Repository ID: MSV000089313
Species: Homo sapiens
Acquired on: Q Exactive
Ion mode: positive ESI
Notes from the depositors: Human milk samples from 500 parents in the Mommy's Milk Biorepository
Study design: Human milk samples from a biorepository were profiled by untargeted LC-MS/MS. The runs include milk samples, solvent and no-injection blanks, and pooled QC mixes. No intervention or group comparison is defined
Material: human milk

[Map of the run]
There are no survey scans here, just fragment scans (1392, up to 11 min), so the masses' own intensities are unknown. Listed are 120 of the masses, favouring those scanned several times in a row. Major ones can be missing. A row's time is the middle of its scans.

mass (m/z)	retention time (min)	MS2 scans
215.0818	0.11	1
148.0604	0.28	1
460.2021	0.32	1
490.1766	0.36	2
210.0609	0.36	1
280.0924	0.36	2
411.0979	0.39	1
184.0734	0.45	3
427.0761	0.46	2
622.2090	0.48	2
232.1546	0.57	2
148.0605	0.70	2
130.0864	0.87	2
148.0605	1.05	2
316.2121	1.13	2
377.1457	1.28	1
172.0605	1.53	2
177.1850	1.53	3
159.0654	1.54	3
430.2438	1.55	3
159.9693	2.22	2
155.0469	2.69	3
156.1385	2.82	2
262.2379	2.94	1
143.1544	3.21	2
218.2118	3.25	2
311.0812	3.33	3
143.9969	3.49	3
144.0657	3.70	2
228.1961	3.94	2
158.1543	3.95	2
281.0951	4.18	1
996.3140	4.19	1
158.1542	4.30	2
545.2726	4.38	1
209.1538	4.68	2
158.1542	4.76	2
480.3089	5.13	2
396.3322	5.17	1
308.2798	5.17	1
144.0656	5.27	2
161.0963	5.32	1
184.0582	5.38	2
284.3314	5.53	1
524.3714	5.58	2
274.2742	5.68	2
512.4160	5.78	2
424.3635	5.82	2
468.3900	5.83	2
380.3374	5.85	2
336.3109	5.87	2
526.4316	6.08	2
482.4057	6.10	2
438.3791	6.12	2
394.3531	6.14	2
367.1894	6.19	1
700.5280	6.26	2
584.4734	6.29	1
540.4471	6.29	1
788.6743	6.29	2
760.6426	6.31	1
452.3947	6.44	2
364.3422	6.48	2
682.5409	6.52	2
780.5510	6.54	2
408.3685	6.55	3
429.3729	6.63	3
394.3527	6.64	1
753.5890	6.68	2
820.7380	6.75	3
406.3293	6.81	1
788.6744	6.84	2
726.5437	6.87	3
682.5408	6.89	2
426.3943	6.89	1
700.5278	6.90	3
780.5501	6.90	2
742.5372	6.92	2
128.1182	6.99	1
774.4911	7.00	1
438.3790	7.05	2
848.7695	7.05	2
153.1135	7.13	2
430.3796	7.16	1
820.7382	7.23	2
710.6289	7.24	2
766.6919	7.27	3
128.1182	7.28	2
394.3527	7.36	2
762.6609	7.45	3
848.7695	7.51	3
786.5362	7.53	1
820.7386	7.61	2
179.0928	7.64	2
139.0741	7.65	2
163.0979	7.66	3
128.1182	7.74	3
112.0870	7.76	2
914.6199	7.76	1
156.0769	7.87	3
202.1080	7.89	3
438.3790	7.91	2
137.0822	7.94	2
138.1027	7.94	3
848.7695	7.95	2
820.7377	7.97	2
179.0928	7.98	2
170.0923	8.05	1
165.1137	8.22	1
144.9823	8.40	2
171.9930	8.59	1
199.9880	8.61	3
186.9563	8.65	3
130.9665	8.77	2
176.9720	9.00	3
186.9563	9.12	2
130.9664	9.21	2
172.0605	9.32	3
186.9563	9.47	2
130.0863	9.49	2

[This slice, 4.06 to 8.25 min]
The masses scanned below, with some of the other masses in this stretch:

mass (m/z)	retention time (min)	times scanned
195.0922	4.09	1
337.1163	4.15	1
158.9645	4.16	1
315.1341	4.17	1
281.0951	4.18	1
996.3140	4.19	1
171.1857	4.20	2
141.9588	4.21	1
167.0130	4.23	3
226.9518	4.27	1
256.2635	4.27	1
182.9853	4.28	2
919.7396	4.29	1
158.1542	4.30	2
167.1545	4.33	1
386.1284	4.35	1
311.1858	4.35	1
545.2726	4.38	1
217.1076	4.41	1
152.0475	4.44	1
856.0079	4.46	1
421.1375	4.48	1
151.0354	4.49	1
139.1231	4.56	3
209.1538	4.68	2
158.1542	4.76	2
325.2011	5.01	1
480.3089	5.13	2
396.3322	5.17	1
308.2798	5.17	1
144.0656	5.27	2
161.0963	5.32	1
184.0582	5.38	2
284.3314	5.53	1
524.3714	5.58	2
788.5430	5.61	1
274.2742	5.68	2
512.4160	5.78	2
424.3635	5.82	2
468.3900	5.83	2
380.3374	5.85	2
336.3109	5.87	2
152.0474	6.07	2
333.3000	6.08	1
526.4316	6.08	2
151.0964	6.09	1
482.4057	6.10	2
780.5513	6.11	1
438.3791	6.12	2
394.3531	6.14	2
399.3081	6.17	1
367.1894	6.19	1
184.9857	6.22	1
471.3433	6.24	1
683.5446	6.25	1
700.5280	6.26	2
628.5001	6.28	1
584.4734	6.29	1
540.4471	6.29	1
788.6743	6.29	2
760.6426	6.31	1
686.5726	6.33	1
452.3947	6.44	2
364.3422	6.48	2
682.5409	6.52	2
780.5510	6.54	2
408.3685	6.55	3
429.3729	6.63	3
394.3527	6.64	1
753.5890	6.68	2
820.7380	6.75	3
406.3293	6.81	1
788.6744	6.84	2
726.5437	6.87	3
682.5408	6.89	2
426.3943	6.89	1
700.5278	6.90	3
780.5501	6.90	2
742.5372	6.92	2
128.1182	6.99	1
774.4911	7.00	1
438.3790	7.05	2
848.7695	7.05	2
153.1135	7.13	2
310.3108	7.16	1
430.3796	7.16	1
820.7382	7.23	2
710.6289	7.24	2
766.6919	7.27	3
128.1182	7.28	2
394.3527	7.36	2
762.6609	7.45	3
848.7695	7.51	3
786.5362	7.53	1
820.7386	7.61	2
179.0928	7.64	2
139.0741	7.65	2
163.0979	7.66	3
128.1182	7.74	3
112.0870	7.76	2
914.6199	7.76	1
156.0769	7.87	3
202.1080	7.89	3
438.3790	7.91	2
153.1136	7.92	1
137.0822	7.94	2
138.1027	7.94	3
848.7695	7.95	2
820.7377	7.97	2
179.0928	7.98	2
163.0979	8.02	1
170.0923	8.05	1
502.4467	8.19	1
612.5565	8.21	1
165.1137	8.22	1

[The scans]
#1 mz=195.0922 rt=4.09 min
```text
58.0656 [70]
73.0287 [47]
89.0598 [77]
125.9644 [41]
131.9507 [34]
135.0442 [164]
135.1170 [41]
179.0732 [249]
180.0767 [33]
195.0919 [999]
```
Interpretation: Tentative composition C13H11N2+.

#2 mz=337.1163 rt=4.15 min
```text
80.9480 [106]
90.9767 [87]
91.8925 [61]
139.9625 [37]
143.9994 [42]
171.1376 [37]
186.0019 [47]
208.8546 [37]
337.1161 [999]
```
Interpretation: Tentative composition C17H18N2NaO4+. Another ion of the same compound would help confirm this.

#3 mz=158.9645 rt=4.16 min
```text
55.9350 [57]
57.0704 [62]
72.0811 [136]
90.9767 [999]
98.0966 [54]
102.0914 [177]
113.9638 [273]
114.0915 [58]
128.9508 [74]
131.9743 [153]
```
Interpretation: Likely salt cluster ion. Confidence 0.80.

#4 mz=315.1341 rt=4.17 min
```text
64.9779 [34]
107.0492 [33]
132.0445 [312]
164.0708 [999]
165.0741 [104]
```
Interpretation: Likely COC(=O)Nc1ccc(Cc2ccc(NC(=O)OC)cc2)cc1 (C17H18N2O4, [M+H]+). Confidence 0.74.
Candidates for C17H18N2O4 [M+H]+, with the chance of each:
- COC(=O)Nc1ccc(Cc2ccc(NC(=O)OC)cc2)cc1 74%
- other 26%
Fragment ions:
- 164.0708: C9H10NO2+ (piece *Cc1ccc(NC(=O)OC)cc1)
- 132.0445: C8H6NO+

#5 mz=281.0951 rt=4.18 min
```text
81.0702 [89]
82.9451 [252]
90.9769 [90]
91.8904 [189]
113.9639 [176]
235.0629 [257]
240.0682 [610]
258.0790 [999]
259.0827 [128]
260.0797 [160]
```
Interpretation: Reads as iron adduct ion (FeC12H21N2O2+). Confidence 0.65.

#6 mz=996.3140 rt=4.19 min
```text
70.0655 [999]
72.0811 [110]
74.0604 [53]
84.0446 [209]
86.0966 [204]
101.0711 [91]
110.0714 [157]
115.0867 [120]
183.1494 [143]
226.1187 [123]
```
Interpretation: Fragments with one fitting formula: 115.0867 C5H11N2O+, 110.0714 C5H8N3+, 101.0711 C4H9N2O+, 86.0966 C5H12N+, 84.0446 C4H6NO+, 74.0604 C3H8NO+, 72.0811 C4H10N+, 70.0655 C4H8N+. Formula: undetermined. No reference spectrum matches.

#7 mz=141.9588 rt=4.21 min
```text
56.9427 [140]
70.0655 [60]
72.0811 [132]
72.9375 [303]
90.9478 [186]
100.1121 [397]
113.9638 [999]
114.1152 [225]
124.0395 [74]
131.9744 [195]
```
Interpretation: Likely inorganic or metal-containing ion. Confidence 0.80.

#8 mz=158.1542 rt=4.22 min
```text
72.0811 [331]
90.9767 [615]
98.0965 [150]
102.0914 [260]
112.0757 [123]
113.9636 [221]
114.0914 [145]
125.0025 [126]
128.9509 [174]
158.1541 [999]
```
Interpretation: Ion C9H20NO+, likely [M+H]+ of C9H19NO; structure open.

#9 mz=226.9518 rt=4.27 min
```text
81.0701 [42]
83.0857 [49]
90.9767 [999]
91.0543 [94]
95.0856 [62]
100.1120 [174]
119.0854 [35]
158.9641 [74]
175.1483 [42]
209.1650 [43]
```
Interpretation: Likely salt cluster ion. Confidence 0.97.

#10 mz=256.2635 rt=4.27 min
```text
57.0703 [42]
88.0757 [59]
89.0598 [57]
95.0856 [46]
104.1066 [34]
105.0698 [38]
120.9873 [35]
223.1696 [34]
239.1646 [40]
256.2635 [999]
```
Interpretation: Ion formula C16H34NO+; adduct and structure open. A better scan would help confirm this.

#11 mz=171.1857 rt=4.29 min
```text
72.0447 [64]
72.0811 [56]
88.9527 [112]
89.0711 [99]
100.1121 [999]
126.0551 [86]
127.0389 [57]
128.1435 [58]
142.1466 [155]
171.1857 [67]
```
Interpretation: Ion C10H23N2+, likely [M+H]+ of C10H22N2; structure open. Confidence 0.89.
Fragment ions:
- 171.1857: precursor
- 128.1435: C8H18N+ loss of C2H5N
- 100.1121: C6H14N+ loss of C4H9N
- 72.0811: C4H10N+ loss of C6H13N

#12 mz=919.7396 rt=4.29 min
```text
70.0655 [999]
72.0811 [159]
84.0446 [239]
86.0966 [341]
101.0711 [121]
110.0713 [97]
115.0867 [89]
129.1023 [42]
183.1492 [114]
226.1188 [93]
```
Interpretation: Fragments with one fitting formula: 115.0867 C5H11N2O+, 110.0713 C5H8N3+, 101.0711 C4H9N2O+, 86.0966 C5H12N+, 84.0446 C4H6NO+, 72.0811 C4H10N+, 70.0655 C4H8N+. Formula: undetermined. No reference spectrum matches.

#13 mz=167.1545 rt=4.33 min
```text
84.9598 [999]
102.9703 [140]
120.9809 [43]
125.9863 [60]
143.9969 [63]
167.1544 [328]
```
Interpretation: Tentative composition C10H19N2+. The call may need more than this one scan. Some main peaks are unassigned, so the spectrum may be mixed.

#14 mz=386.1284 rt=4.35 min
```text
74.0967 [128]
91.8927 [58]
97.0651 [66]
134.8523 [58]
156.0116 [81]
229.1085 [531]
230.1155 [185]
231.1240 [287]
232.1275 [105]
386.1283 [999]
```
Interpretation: Ion C18H20N5O3S+, likely [M+H]+ of C18H19N5O3S; structure open. Confidence 0.86.
Candidates for C18H19N5O3S [M+H]+, with the chance of each:
- Nc1ccc(S(=O)(=O)Nc2nc3ccccc3nc2N2CCOCC2)cc1 26%
- other 74%
Fragment ions:
- 386.1283: precursor
- 231.1240: C12H15N4O+
- 230.1155: C12H14N4O+•
- 229.1085: C12H13N4O+
- 156.0116: C6H6NO2S+
- 97.0651: C6H9O+
- 74.0967: C4H12N+

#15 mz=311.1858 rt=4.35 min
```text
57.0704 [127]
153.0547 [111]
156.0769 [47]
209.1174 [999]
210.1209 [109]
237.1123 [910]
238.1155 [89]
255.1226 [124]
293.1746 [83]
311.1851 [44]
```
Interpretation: Ion C17H27O5+, likely [M+H]+ of C17H26O5; structure open. Confidence 0.81.
Fragment ions:
- 311.1851: precursor
- 293.1746: C17H25O4+ loss of H2O
- 255.1226: C13H19O5+ loss of C4H8
- 237.1123: C13H17O4+ loss of C4H10O
- 209.1174: C12H17O3+
- 153.0547: C8H9O3+
- 57.0704: C4H9+

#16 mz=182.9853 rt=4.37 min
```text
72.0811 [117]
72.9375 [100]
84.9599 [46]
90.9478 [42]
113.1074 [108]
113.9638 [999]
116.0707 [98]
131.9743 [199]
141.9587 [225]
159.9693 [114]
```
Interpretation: Likely inorganic or metal-containing ion. Confidence 0.80.

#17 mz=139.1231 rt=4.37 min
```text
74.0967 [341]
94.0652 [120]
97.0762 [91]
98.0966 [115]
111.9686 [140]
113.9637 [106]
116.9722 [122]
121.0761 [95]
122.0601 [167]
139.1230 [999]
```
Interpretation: Tentative composition C8H15N2+.

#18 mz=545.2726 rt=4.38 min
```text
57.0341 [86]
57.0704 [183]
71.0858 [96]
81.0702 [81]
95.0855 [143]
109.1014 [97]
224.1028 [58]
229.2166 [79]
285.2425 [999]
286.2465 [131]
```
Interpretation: A weak lead: LPI 14:0, C23H45O12P, [M+H]+. Confidence 0.66.
Fragment ions:
- 285.2425: C17H33O3+
- 229.2166: C14H29O2+
- 109.1014: C8H13+
- 95.0855: C7H11+
- 81.0702: C6H9+
- 71.0858: C5H11+
- 57.0704: C4H9+
- 57.0341: C3H5O+

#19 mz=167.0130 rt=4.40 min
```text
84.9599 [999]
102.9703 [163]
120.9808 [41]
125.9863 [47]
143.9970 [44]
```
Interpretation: Likely inorganic or metal-containing ion. Confidence 0.80.

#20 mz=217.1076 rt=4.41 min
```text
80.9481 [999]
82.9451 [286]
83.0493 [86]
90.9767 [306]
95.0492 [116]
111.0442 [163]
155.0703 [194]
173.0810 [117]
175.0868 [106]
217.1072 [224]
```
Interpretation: Tentative composition C10H17O5+. The call may need more than this one scan. Some main peaks are unassigned, so the spectrum may be mixed.

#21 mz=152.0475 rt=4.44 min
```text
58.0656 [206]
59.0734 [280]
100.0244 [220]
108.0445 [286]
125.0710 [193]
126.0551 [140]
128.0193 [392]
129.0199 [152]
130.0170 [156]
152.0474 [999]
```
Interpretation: Fragments with one fitting formula: 108.0445 C6H6NO+, 58.0656 C3H8N+. Formula: undetermined. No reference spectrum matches.

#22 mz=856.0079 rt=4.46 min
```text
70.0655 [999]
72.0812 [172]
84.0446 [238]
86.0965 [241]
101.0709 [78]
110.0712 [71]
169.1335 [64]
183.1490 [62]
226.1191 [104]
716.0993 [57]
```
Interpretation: Fragments with one fitting formula: 169.1335 C9H17N2O+, 110.0712 C5H8N3+, 101.0709 C4H9N2O+, 86.0965 C5H12N+, 84.0446 C4H6NO+, 72.0812 C4H10N+, 70.0655 C4H8N+. Formula: undetermined. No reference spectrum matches.

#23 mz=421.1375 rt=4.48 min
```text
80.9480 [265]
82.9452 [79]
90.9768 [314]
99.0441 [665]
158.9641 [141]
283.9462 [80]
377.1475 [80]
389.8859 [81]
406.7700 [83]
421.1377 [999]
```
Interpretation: Precursor loses CO2 to 377.1475. Fragments with one fitting formula: 99.0441 C5H7O2+. Formula: undetermined. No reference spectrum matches.

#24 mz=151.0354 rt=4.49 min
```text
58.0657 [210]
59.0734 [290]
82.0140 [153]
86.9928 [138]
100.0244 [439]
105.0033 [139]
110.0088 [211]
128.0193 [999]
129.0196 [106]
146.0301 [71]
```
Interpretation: Reads as magnesium adduct ion (MgC5H7N2O2+). A better scan would help confirm this. Confidence 0.77.

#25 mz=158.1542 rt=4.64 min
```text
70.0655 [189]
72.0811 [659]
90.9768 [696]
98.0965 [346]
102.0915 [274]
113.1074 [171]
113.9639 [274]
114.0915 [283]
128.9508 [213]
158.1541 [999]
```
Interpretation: Ion C9H20NO+, likely [M+H]+ of C9H19NO; structure open.

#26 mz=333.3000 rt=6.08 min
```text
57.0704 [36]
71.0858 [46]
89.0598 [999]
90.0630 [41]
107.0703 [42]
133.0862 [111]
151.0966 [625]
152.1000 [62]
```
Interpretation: Tentatively 2-[2-(2-tridecoxyethoxy)ethoxy]ethanol, CCCCCCCCCCCCCOCCOCCOCCO or a related isomer (C19H40O4, [M+H]+). Confidence 0.70.
Fragment ions:
- 151.0966: C6H15O4+
- 107.0703: C4H11O3+
- 71.0858: C5H11+

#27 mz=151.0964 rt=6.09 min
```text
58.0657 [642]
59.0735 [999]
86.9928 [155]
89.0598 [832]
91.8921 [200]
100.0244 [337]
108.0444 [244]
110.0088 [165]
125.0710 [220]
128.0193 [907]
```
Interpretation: Tentative composition C6H15O4+. Some main peaks are unassigned, so the spectrum may be mixed.

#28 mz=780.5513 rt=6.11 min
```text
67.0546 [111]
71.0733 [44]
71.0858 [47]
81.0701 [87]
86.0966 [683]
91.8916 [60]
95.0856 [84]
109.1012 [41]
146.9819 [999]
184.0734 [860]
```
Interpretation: Tentative composition C44H79NO8P+. Confidence 0.69.
Fragment ions:
- 184.0734: C5H15NO4P+
- 109.1012: C8H13+
- 95.0856: C7H11+
- 86.0966: C5H12N+
- 81.0701: C6H9+
- 71.0858: C5H11+
- 67.0546: C5H7+

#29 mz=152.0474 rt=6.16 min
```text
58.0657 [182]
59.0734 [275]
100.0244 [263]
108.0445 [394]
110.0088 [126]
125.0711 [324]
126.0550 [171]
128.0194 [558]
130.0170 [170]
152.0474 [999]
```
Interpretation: Tentative composition C6H11KNO+. Another ion of the same compound would help confirm this. Some main peaks are unassigned, so the spectrum may be mixed.

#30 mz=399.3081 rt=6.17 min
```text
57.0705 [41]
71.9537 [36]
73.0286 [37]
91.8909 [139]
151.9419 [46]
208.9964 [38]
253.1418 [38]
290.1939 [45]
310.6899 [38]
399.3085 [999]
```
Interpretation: Tentative composition C21H44NaO5+. Another ion of the same compound would help confirm this.

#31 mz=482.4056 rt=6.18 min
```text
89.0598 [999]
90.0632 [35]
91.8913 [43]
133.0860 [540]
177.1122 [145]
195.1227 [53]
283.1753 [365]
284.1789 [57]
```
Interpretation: Ion C25H56NO7+, likely [M+NH4]+ of C25H52O7; structure open. Confidence 0.87.
Candidates for C25H52O7 [M+NH4]+, with the chance of each:
- CCCCCCCCCCCCCOCCOCCOCCOCCOCCOCCO 27%
- CCCCCCCCCCCC(C)OCCOCCOCCOCCOCCOCCO (in silico) 8%
- other 65%
Fragment ions:
- 283.1753: C12H27O7+
- 195.1227: C8H19O5+

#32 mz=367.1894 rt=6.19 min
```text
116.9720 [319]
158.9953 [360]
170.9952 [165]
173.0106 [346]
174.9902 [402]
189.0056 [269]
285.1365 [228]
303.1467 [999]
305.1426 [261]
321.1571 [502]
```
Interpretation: Formula: undetermined. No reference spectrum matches.

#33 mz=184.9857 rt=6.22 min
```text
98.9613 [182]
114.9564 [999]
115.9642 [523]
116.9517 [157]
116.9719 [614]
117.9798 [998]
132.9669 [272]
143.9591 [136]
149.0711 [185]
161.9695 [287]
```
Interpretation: Likely inorganic or metal-containing ion. A better scan would help confirm this. Confidence 0.78.

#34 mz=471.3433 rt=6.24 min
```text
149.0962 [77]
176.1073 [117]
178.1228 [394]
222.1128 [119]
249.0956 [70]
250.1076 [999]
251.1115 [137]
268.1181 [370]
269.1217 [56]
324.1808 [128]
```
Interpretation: Fragments with one fitting formula: 149.0962 C10H13O+. Tentative formulas, best first: C25H47N2O6+, score 0.26. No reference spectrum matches.

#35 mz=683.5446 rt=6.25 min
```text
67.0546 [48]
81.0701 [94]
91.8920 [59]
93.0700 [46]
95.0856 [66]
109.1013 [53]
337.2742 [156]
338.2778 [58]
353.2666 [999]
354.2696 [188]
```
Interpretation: Ion formula C38H76NaO8+; adduct and structure open. A better scan would help confirm this. Confidence 0.97.
Fragment ions:
- 353.2666: C19H38NaO4+
- 337.2742: C21H37O3+
- 109.1013: C8H13+
- 95.0856: C7H11+
- 93.0700: C7H9+
- 81.0701: C6H9+
- 67.0546: C5H7+

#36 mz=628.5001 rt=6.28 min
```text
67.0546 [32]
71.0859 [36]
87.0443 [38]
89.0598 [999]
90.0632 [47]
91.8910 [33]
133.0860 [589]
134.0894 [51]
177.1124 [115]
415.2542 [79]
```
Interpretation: Tentatively CCCCCCCCCCCCCCOCCOCCOCCOCCOCCOCCOCCOCCOCCO or a related isomer (C32H66O10, [M+NH4]+). Confidence 0.64. Class: Organooxygen compounds.
Fragment ions:
- 415.2542: C18H39O10+
- 177.1124: C8H17O4+
- 133.0860: C6H13O3+
- 89.0598: C4H9O2+

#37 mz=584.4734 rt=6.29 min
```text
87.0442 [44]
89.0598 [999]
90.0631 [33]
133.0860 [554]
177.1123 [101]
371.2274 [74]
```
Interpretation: Tentatively CCCCCCCCCCCCCCOCCOCCOCCOCCOCCOCCOCCOCCO or a related isomer (C30H62O9, [M+NH4]+). Confidence 0.60.
Fragment ions:
- 371.2274: C16H35O9+
- 177.1123: C8H17O4+
- 133.0860: C6H13O3+
- 89.0598: C4H9O2+
- 87.0442: C4H7O2+

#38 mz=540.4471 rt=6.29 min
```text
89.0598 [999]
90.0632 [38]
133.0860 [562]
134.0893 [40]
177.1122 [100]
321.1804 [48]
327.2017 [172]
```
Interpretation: Tentatively CCCCCCCCCCCCCCOCCOCCOCCOCCOCCOCCOCCO or a related isomer (C28H58O8, [M+NH4]+). Confidence 0.60. Class: Organooxygen compounds.
Fragment ions:
- 327.2017: C14H31O8+

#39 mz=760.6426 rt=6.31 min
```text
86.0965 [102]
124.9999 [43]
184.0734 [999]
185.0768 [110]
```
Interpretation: Likely the lipid SM 38:1;O2 (C43H87N2O6P, [M+H]+). The selected precursor is its M+1 isotope peak. Confidence 0.86.

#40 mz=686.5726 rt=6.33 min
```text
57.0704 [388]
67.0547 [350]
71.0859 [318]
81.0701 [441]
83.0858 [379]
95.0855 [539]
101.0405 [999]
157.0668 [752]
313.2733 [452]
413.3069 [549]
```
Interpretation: Fragments with one fitting formula: 95.0855 C7H11+, 83.0858 C6H11+, 81.0701 C6H9+, 71.0859 C5H11+, 67.0547 C5H7+. Formula: undetermined. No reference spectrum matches.

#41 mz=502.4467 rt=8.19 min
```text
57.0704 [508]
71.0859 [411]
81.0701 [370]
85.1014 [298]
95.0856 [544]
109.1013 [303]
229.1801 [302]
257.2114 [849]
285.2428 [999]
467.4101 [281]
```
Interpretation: DG 12:0_14:0, C29H56O5, [M+NH4]+; diacylglycerol by its class-specific fragments.
Fragment ions:
- 467.4101: C29H55O4+ loss of H2O + NH3
- 285.2428: C17H33O3+
- 257.2114: C15H29O3+
- 229.1801: C13H25O3+
- 109.1013: C8H13+
- 95.0856: C7H11+
- 85.1014: C6H13+
- 81.0701: C6H9+
- 71.0859: C5H11+
- 57.0704: C4H9+

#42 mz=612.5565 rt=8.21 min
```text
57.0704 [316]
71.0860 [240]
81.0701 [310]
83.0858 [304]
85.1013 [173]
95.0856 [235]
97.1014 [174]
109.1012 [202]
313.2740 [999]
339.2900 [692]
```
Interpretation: Ion C37H74NO5+, likely [M+NH4]+ of C37H70O5; structure open. Confidence 0.99. Class: Glycerolipids.
Fragment ions:
- 339.2900: C21H39O3+
- 313.2740: C19H37O3+
- 109.1012: C8H13+
- 97.1014: C7H13+
- 95.0856: C7H11+
- 85.1013: C6H13+
- 83.0858: C6H11+
- 81.0701: C6H9+
- 71.0860: C5H11+
- 57.0704: C4H9+

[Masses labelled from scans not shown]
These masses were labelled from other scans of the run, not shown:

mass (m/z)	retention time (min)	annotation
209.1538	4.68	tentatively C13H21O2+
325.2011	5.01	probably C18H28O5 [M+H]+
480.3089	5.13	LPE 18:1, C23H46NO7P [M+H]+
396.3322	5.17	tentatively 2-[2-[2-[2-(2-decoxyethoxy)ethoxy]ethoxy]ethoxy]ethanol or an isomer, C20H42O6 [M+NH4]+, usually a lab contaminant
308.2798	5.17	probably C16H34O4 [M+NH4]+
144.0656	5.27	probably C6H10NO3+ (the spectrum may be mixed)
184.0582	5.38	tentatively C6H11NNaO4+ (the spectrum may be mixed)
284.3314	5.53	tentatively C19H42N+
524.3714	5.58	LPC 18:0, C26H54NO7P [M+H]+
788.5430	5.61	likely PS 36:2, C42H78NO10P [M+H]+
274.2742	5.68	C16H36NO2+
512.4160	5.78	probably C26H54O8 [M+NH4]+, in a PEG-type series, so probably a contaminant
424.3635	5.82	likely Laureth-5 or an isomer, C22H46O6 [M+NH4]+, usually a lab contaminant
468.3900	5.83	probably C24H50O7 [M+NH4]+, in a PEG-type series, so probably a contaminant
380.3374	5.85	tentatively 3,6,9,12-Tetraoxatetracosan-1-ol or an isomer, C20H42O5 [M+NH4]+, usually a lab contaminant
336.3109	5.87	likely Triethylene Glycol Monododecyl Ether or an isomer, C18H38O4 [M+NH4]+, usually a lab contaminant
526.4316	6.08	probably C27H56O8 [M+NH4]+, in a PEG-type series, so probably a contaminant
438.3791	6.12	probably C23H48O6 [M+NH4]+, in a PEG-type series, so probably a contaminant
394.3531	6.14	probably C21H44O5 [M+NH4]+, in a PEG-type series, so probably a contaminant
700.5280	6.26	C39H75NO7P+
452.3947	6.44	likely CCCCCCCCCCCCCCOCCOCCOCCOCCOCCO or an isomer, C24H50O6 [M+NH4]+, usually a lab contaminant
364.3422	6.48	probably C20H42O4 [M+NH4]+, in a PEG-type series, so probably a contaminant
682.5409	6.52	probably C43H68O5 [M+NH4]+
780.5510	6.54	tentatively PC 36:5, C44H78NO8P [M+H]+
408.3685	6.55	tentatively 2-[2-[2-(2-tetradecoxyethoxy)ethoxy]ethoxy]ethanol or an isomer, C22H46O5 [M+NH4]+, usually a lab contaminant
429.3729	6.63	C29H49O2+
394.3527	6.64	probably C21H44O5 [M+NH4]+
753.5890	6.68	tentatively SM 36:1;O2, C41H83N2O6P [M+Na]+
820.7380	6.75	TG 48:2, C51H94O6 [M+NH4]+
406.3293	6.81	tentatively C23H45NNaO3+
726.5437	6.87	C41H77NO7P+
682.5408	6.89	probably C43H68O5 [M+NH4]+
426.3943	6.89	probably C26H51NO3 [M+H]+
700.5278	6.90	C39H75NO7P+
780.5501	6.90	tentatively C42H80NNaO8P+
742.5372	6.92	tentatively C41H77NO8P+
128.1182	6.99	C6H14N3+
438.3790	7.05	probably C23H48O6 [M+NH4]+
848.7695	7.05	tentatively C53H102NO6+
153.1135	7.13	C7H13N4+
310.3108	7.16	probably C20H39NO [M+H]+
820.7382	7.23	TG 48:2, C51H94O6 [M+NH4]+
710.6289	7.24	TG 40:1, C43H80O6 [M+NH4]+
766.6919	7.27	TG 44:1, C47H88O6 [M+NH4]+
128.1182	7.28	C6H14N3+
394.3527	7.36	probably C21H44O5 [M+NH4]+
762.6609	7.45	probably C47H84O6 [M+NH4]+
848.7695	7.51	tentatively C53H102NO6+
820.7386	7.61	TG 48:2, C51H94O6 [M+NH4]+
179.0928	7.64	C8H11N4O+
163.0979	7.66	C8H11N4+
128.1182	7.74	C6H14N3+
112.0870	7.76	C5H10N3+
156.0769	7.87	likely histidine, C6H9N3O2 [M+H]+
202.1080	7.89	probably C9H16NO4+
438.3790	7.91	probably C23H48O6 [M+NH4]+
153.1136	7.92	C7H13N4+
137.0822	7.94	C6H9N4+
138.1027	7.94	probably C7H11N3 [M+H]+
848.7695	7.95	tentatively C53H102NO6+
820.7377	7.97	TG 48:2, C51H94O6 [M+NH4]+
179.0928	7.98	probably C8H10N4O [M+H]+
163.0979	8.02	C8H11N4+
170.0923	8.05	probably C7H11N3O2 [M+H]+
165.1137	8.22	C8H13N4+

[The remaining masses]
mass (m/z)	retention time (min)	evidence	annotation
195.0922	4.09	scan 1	tentatively C13H11N2+
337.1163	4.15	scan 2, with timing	probably [M+Na]+ of the molecule that gives 315.1341 (likely COC(=O)Nc1ccc(Cc2ccc(NC(=O)OC)cc2)cc1), usually a lab contaminant
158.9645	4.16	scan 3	probably a salt cluster ion
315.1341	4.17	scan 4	likely COC(=O)Nc1ccc(Cc2ccc(NC(=O)OC)cc2)cc1, C17H18N2O4 [M+H]+, usually a lab contaminant
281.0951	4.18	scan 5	probably an iron adduct ion
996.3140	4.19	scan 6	unknown
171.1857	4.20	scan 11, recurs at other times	probably C10H22N2 [M+H]+ (perhaps background, or a peak's tail)
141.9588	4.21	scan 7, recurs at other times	probably an inorganic or metal-containing ion (perhaps background, or a peak's tail)
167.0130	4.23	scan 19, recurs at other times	probably an inorganic or metal-containing ion (perhaps background, or a peak's tail)
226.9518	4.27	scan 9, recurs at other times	probably a salt cluster ion (perhaps background, or a peak's tail)
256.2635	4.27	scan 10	probably C16H34NO+
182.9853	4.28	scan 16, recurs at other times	probably an inorganic or metal-containing ion (perhaps background, or a peak's tail)
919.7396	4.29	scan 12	unknown
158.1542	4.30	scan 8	probably C9H19NO [M+H]+
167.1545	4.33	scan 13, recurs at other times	tentatively C10H19N2+ (the spectrum may be mixed) (perhaps background, or a peak's tail)
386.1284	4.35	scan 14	probably C18H19N5O3S [M+H]+
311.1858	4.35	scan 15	probably C17H26O5 [M+H]+
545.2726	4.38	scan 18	tentatively LPI 14:0, C23H45O12P [M+H]+
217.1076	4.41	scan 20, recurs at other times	tentatively C10H17O5+ (the spectrum may be mixed) (perhaps background, or a peak's tail)
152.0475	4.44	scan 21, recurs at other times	unknown (perhaps background, or a peak's tail)
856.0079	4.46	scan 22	unknown
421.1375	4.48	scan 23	unknown
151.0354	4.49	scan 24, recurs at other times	probably a magnesium adduct ion (perhaps background, or a peak's tail)
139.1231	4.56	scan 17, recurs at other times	tentatively C8H15N2+ (perhaps background, or a peak's tail)
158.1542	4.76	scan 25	probably C9H19NO [M+H]+
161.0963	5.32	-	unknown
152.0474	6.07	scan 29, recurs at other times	tentatively C6H11KNO+ (the spectrum may be mixed) (perhaps background, or a peak's tail)
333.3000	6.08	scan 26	tentatively 2-[2-(2-tridecoxyethoxy)ethoxy]ethanol or an isomer, C19H40O4 [M+H]+, usually a lab contaminant
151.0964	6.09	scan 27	tentatively C6H15O4+ (the spectrum may be mixed)
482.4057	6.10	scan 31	probably C25H52O7 [M+NH4]+, in a PEG-type series, so probably a contaminant
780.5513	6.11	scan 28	tentatively C44H79NO8P+
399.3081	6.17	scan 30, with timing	probably [M+Na]+ of the molecule that gives 394.3531 (C21H44O5), in a PEG-type series, so probably a contaminant
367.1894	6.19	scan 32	unknown
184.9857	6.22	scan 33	probably an inorganic or metal-containing ion
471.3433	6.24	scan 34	unknown
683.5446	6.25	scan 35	probably C38H76NaO8+
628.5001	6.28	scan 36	tentatively CCCCCCCCCCCCCCOCCOCCOCCOCCOCCOCCOCCOCCOCCO or an isomer, C32H66O10 [M+NH4]+, usually a lab contaminant
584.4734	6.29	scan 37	tentatively CCCCCCCCCCCCCCOCCOCCOCCOCCOCCOCCOCCOCCO or an isomer, C30H62O9 [M+NH4]+, usually a lab contaminant
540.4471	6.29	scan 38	tentatively CCCCCCCCCCCCCCOCCOCCOCCOCCOCCOCCOCCO or an isomer, C28H58O8 [M+NH4]+, usually a lab contaminant
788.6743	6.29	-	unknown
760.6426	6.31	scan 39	perhaps an isotope peak of C43H88N2O6P+
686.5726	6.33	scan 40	unknown
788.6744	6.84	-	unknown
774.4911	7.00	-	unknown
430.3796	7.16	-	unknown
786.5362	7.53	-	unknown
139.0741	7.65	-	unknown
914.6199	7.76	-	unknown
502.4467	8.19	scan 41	DG 12:0_14:0, C29H56O5 [M+NH4]+
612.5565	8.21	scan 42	probably C37H70O5 [M+NH4]+

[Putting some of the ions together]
- At 4.17 min, 2 masses probably come from one molecule, likely COC(=O)Nc1ccc(Cc2ccc(NC(=O)OC)cc2)cc1 (C17H18N2O4), usually a lab contaminant: 315.1341 [M+H]+ and 337.1163 [M+Na]+.
- At 6.14 min, 2 masses probably come from one molecule, C21H44O5, in a PEG-type series, so probably a contaminant: 394.3531 [M+NH4]+ and 399.3081 [M+Na]+.